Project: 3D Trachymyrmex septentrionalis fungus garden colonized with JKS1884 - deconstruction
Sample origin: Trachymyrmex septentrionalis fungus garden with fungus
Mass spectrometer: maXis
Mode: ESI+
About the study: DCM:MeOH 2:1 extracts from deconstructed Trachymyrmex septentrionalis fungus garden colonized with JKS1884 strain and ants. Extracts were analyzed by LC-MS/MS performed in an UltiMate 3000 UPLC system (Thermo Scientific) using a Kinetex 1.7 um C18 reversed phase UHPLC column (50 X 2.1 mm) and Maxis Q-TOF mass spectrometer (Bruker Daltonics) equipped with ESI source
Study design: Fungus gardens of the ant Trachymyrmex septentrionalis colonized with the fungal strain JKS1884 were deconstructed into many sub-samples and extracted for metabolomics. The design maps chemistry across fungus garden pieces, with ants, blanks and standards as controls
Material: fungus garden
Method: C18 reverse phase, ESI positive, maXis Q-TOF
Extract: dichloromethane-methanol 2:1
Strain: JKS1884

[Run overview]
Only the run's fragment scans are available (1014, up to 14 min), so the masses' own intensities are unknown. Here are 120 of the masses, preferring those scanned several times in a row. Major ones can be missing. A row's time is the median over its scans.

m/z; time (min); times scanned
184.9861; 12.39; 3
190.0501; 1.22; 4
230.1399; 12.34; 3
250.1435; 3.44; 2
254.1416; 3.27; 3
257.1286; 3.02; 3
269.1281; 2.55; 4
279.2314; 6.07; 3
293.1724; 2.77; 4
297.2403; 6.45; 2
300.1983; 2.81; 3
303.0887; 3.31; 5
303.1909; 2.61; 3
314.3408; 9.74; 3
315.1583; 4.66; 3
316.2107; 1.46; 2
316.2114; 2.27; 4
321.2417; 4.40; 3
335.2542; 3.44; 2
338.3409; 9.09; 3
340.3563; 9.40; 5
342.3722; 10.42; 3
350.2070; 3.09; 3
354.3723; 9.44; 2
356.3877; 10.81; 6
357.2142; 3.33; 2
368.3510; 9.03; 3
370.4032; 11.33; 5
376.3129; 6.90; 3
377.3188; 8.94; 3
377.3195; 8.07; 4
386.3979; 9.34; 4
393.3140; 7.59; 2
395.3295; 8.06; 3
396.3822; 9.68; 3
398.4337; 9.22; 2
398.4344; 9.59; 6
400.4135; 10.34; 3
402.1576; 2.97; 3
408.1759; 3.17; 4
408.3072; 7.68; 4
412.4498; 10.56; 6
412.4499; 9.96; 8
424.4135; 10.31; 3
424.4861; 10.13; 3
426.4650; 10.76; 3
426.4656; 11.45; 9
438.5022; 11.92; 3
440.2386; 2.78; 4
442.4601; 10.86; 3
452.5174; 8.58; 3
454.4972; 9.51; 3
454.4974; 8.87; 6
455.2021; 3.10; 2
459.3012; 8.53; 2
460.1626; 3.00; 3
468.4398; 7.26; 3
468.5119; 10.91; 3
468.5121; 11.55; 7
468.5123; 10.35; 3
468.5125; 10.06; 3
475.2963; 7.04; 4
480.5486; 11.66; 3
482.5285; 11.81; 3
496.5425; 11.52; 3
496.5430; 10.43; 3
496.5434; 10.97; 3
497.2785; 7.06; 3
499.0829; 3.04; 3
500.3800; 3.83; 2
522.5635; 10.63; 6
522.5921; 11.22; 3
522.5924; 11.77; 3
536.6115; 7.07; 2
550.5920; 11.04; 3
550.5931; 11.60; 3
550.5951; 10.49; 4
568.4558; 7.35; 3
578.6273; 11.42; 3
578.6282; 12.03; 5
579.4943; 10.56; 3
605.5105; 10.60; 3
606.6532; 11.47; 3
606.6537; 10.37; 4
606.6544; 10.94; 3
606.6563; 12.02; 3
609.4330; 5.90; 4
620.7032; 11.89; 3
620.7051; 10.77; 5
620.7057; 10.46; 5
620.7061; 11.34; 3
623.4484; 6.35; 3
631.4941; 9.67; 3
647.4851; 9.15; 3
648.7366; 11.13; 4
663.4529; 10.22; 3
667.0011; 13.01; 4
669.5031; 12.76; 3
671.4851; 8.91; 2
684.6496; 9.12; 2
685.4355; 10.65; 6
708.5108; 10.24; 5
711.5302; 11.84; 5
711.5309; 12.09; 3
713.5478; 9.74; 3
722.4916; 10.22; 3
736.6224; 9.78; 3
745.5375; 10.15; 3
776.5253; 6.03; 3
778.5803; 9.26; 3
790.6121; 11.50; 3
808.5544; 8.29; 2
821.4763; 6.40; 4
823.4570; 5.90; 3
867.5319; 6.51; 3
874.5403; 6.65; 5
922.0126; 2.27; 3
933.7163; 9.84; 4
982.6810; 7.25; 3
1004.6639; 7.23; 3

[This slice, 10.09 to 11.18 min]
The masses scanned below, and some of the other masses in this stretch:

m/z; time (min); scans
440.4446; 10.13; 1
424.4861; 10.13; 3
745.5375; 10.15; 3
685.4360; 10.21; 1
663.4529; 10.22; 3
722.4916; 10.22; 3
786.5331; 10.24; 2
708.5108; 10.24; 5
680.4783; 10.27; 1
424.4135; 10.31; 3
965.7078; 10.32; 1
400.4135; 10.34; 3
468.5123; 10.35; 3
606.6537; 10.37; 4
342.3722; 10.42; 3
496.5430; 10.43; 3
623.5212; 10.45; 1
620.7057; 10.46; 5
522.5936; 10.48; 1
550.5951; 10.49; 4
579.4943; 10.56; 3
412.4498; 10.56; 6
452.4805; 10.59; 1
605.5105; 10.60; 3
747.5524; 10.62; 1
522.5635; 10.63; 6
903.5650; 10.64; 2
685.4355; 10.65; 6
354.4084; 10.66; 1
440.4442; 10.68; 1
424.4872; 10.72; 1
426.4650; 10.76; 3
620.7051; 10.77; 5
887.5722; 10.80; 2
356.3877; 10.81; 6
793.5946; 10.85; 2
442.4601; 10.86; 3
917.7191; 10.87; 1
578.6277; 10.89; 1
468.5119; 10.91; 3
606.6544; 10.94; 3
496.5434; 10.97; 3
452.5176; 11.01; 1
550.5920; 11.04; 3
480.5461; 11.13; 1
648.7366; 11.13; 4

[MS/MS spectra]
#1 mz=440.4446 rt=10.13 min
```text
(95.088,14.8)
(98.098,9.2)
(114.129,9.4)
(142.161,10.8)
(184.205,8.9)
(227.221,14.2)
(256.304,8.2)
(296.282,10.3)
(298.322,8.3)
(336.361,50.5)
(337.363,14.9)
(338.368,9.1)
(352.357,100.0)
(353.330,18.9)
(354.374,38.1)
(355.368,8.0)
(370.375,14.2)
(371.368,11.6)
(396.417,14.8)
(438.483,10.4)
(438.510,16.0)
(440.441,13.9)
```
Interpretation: The ion is C28H58NO2+. (p = 0.92).
Peak formulas, by exact mass: 354.374: C23H48NO+; 352.357: C23H46NO+; 336.361: C23H46N+; 114.129: C7H16N+

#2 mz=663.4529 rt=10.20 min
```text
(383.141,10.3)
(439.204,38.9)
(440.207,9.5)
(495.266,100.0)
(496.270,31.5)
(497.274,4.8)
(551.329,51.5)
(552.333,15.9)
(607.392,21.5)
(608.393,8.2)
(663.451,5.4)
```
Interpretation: Tris(2,4-di-tert-butylphenyl)phosphate, C42H63O4P, [M+H]+, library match (level 2). SMILES CC(C)(C)c1ccc(OP(=O)(Oc2ccc(C(C)(C)C)cc2C(C)(C)C)Oc2ccc(C(C)(C)C)cc2C(C)(C)C)c(C(C)(C)C)c1.
Peak formulas, by exact mass: 663.451: C42H64O4P+ precursor; 607.392: C38H56O4P+; 551.329: C34H48O4P+; 495.266: C30H40O4P+; 439.204: C26H32O4P+; 383.141: C22H24O4P+

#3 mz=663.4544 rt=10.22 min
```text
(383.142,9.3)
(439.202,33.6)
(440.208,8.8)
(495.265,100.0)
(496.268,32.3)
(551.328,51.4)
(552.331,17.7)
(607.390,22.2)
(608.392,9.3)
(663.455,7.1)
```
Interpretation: Neutral formula C42H63O4P ([M+H]+); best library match Tris(2,4-di-tert-butylphenyl)phosphate, SMILES CC(C)(C)c1ccc(OP(=O)(Oc2ccc(C(C)(C)C)cc2C(C)(C)C)Oc2ccc(C(C)(C)C)cc2C(C)(C)C)c(C(C)(C)C)c1.
Peak formulas, by exact mass: 663.455: C42H64O4P+ precursor; 607.390: C38H56O4P+; 551.328: C34H48O4P+; 495.265: C30H40O4P+; 439.202: C26H32O4P+; 383.142: C22H24O4P+

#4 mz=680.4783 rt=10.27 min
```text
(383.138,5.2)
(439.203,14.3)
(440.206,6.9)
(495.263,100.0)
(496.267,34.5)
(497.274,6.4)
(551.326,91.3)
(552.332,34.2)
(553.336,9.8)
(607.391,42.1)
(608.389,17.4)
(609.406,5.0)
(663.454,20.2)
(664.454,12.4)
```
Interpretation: Comes out with scan 2, and together they fit one molecule, C42H63O4P, as [M+H]+ there and [M+NH4]+ here. So this ion is probably C42H67NO4P+.
Peak formulas, by exact mass: 664.454: C41H63NO4P+; 663.454: C42H64O4P+; 609.406: C38H58O4P+; 608.389: C37H55NO4P+; 607.391: C38H56O4P+; 551.326: C34H48O4P+; 439.203: C26H32O4P+

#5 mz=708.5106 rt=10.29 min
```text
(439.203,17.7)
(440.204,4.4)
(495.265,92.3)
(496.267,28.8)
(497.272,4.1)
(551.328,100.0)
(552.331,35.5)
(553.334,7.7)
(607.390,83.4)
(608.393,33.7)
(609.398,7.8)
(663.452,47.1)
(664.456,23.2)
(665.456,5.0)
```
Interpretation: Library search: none. Tentative formulas, best first: C44H71NO4P+ 0.11. Losses from the precursor: C2H7N to 663.452.

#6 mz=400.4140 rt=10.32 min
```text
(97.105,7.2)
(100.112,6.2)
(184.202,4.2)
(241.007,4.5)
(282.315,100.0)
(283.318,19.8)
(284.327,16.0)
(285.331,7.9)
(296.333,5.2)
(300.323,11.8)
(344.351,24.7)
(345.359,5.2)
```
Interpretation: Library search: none. Tentative formulas, best first: C25H54NO2+ 0.44. Losses from the precursor: C4H8 to 344.351. Fragments with one fitting formula: 100.112 C6H14N+.

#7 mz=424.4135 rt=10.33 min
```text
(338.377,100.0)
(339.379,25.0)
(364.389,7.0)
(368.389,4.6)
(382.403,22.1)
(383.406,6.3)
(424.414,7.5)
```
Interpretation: Best ion formula, uncertain: C27H54NO2+. A better scan would help confirm this. (p = 0.70).
Peak formulas, by exact mass: 424.414: C27H54NO2+ precursor; 368.389: C24H50NO+; 338.377: C23H48N+

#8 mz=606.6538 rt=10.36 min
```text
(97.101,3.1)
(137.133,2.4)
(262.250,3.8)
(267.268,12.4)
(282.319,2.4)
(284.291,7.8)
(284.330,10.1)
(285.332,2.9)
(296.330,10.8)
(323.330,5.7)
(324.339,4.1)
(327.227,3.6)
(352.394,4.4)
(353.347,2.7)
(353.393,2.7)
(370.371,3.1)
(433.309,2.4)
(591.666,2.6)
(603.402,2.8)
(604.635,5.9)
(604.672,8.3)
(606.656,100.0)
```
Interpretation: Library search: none. Tentative formulas, best first: C41H84NO+ 0.39. Fragments with one fitting formula: 137.133 C10H17+, 97.101 C7H13+.

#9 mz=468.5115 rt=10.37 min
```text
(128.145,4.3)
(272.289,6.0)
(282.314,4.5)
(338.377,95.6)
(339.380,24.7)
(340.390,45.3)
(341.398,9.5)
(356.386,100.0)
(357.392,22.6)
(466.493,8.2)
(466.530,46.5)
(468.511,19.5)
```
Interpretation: Best ion formula, uncertain: C31H66NO+.

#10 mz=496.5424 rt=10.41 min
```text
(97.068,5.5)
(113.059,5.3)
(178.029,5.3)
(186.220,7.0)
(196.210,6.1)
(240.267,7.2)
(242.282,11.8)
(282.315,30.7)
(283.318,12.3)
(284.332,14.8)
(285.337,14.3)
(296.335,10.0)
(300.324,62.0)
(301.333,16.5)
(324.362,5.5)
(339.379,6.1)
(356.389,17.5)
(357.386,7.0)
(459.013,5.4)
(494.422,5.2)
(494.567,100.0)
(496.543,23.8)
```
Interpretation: Best ion formula, uncertain: C33H70NO+.

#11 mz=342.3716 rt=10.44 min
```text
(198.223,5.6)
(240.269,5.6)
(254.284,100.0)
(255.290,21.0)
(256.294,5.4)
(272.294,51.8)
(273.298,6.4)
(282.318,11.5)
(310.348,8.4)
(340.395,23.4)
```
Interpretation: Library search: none. Tentative formulas, best first: C22H48NO+ 0.57. The first would be C22H47NO as [M+H]+. Under C22H48NO+: assigned product ions: 310.348 C21H44N+, 272.294 C17H38NO+, 254.284 C17H36N+, 240.269 C16H34N+, 198.223 C13H28N+.

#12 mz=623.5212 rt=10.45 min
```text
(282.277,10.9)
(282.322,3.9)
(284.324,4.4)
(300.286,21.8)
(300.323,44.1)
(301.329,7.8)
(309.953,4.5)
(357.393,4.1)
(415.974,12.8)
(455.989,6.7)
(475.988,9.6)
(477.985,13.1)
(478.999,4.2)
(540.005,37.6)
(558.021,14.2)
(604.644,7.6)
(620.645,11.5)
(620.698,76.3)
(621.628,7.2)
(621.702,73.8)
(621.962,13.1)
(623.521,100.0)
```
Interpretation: Reads as inorganic or metal-containing ion. A better scan would help confirm this. (p = 0.78)

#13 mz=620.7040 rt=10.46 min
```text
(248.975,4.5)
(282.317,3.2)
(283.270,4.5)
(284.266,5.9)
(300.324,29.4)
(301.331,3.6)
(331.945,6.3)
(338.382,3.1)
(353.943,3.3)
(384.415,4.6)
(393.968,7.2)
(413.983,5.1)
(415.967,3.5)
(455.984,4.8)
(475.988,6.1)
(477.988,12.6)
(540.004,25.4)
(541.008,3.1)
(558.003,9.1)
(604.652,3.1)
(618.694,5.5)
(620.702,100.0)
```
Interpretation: Reads as inorganic or metal-containing ion. A better scan would help confirm this. (p = 0.78)

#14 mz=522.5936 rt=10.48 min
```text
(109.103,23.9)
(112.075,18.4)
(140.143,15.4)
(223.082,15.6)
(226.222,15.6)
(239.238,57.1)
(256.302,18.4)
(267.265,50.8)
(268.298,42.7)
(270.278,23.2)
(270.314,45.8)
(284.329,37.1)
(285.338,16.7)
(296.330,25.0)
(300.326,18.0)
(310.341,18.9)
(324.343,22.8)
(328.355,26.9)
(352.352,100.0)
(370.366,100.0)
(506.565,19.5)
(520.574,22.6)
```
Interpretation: Best ion formula, uncertain: C36H76N+. A better scan would help confirm this.

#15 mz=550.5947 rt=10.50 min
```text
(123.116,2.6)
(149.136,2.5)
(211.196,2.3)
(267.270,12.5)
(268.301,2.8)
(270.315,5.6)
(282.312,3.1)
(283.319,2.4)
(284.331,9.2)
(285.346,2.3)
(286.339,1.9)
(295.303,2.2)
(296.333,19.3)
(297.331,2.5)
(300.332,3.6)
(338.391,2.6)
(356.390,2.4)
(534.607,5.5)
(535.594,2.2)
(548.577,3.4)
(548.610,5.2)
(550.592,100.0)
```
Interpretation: Best ion formula, uncertain: C37H76NO+. A better scan would help confirm this. (p = 0.59).
Peak formulas, by exact mass: 550.592: C37H76NO+ precursor; 356.390: C23H50NO+; 296.333: C20H42N+; 284.331: C19H42N+; 270.315: C18H40N+; 268.301: C18H38N+; 267.270: C18H35O+; 123.116: C9H15+

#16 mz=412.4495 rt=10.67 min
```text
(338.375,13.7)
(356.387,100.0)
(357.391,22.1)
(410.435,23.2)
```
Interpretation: Best ion formula, uncertain: C27H58NO+. A better scan would help confirm this.

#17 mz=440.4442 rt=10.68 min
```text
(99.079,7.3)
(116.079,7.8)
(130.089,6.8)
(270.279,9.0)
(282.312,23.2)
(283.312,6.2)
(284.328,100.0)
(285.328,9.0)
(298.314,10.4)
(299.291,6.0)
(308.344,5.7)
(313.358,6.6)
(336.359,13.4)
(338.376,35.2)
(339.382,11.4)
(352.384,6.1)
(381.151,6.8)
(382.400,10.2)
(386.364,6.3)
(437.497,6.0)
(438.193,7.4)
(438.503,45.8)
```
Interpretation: Best ion formula, uncertain: C28H58NO2+. A better scan would help confirm this. Some main peaks are unassigned, so the spectrum may be mixed.

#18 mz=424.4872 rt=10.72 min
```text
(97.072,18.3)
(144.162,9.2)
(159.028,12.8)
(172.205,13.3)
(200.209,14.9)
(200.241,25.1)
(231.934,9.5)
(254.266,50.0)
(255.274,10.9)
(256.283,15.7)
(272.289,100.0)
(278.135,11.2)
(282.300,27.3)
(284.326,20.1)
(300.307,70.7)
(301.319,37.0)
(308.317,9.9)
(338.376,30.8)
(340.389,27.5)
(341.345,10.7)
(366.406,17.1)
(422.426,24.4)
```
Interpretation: Best ion formula, uncertain: C29H62N+. A better scan would help confirm this.

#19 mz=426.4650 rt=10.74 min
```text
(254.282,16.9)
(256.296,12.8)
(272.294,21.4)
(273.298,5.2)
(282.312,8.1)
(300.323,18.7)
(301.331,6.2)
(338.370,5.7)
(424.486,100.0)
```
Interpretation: Best ion formula, uncertain: C28H60NO+. A better scan would help confirm this. Some main peaks are unassigned, so the spectrum may be mixed.

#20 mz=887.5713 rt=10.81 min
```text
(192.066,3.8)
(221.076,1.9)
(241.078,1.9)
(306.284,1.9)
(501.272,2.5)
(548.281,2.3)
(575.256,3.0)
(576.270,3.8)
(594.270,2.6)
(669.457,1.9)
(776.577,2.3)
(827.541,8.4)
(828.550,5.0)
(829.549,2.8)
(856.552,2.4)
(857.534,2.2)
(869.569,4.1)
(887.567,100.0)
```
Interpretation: Best ion formula, uncertain: C55H75N4O6+. A better scan would help confirm this. (p = 0.73).
Peak formulas, by exact mass: 887.567: C55H75N4O6+ precursor; 857.534: C54H71N3O6+•; 856.552: C54H72N4O5+•; 829.549: C54H73N2O5+; 827.541: C54H71N2O5+; 594.270: C36H38N2O6+•; 575.256: C36H35N2O5+; 548.281: C36H38NO4+; 501.272: C26H37N4O6+; 221.076: C7H13N2O6+; 192.066: C10H10NO3+

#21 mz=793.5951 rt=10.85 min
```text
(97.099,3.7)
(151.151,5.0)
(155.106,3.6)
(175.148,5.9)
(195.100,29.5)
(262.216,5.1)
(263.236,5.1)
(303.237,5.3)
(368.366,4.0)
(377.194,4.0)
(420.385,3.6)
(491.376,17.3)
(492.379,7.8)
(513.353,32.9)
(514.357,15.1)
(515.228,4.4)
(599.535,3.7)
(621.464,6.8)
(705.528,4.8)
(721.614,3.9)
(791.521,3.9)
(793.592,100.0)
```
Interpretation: Best ion formula, uncertain: C48H82NaO7+. A better scan would help confirm this.

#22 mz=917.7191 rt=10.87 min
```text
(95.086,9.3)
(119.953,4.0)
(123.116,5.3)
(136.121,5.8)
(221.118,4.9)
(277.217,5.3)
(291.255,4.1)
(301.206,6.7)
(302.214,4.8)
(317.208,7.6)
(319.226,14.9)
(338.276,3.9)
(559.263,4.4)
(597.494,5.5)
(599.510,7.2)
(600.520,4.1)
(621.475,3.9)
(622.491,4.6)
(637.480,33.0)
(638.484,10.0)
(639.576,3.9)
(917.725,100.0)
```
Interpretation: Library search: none. Formula: undetermined. Fragments with one fitting formula: 95.086 C7H11+.

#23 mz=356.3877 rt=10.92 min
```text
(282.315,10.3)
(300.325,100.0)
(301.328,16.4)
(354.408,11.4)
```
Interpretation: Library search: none. Tentative formulas, best first: C23H50NO+ 0.79. The first would be C23H49NO as [M+H]+. Under C23H50NO+: assigned ions: 300.325 C19H42NO+, 282.315 C19H40N+. Losses from the precursor: C4H8 to 300.325.

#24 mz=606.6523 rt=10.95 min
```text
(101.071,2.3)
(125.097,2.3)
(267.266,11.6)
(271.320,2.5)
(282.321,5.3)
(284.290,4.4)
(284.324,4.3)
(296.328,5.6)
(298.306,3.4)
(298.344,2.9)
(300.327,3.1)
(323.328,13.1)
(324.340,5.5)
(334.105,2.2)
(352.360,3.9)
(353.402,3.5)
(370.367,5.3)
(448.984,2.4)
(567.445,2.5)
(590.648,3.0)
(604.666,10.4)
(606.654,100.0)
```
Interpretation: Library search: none. Formula: undetermined. Fragments with one fitting formula: 125.097 C8H13O+, 101.071 C4H9N2O+.

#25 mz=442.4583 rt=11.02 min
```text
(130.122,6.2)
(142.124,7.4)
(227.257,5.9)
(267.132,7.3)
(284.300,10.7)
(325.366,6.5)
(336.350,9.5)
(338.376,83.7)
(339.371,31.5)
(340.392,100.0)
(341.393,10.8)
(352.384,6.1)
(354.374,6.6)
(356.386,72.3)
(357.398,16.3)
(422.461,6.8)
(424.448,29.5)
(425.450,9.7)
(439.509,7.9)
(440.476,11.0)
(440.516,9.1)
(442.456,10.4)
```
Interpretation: Best ion formula, uncertain: C28H60NO2+. A better scan would help confirm this.

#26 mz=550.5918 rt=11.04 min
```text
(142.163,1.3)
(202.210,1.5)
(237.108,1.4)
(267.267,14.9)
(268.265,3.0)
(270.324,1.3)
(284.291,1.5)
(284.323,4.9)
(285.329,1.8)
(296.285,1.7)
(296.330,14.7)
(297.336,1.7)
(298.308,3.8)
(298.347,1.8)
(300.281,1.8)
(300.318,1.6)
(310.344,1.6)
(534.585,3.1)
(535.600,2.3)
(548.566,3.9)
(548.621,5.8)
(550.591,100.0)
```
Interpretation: Best ion formula, uncertain: C37H76NO+. A better scan would help confirm this.

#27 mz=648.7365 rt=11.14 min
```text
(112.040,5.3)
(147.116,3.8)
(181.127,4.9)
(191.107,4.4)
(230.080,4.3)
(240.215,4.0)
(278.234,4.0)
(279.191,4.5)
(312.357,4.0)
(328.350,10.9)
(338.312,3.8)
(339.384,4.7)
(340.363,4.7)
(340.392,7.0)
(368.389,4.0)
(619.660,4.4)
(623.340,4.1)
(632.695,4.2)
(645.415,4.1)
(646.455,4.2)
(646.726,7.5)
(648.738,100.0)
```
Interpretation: Best ion formula, uncertain: C45H94N+.

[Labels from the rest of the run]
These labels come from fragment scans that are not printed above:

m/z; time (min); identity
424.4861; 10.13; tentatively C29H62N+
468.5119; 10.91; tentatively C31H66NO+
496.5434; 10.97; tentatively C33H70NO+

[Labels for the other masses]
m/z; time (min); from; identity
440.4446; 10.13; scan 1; C28H58NO2+
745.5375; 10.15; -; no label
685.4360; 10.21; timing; probably [M+Na]+ of the molecule that gives 663.4529 (putatively Tris(2,4-di-tert-butylphenyl)phosphate), usually a lab contaminant
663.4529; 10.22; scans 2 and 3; putatively Tris(2,4-di-tert-butylphenyl)phosphate, C42H63O4P [M+H]+, usually a lab contaminant
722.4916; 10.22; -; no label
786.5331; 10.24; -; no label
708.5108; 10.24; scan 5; no label
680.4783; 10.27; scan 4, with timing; probably [M+NH4]+ of the molecule that gives 663.4529 (putatively Tris(2,4-di-tert-butylphenyl)phosphate), usually a lab contaminant
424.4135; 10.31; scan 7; tentatively C27H54NO2+
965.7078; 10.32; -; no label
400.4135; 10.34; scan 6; no label
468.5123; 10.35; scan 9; tentatively C31H66NO+
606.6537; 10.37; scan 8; no label
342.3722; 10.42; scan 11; no label
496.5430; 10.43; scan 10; tentatively C33H70NO+
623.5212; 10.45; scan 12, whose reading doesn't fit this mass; no label
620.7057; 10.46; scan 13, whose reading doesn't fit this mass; no label
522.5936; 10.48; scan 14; tentatively C36H76N+
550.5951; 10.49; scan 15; tentatively C37H76NO+
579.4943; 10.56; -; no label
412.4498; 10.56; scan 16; tentatively C27H58NO+
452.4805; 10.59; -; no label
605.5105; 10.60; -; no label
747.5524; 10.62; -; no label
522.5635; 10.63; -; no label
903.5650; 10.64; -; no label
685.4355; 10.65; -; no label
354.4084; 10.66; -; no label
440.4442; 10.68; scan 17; tentatively C28H58NO2+ (the spectrum may be mixed)
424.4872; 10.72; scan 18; tentatively C29H62N+
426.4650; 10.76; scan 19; tentatively C28H60NO+ (the spectrum may be mixed)
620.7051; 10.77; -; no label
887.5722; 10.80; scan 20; tentatively C55H75N4O6+
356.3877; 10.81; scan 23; no label
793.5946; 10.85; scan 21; tentatively C48H82NaO7+
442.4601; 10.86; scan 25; tentatively C28H60NO2+
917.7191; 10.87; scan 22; no label
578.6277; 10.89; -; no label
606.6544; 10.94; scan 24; no label
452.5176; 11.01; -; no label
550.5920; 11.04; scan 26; tentatively C37H76NO+
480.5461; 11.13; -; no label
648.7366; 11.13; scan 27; tentatively C45H94N+

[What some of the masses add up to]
- At 10.22 min, 3 masses probably come from one molecule, putatively Tris(2,4-di-tert-butylphenyl)phosphate (C42H63O4P), usually a lab contaminant: 663.4529 [M+H]+, 685.4360 [M+Na]+ and 680.4783 [M+NH4]+.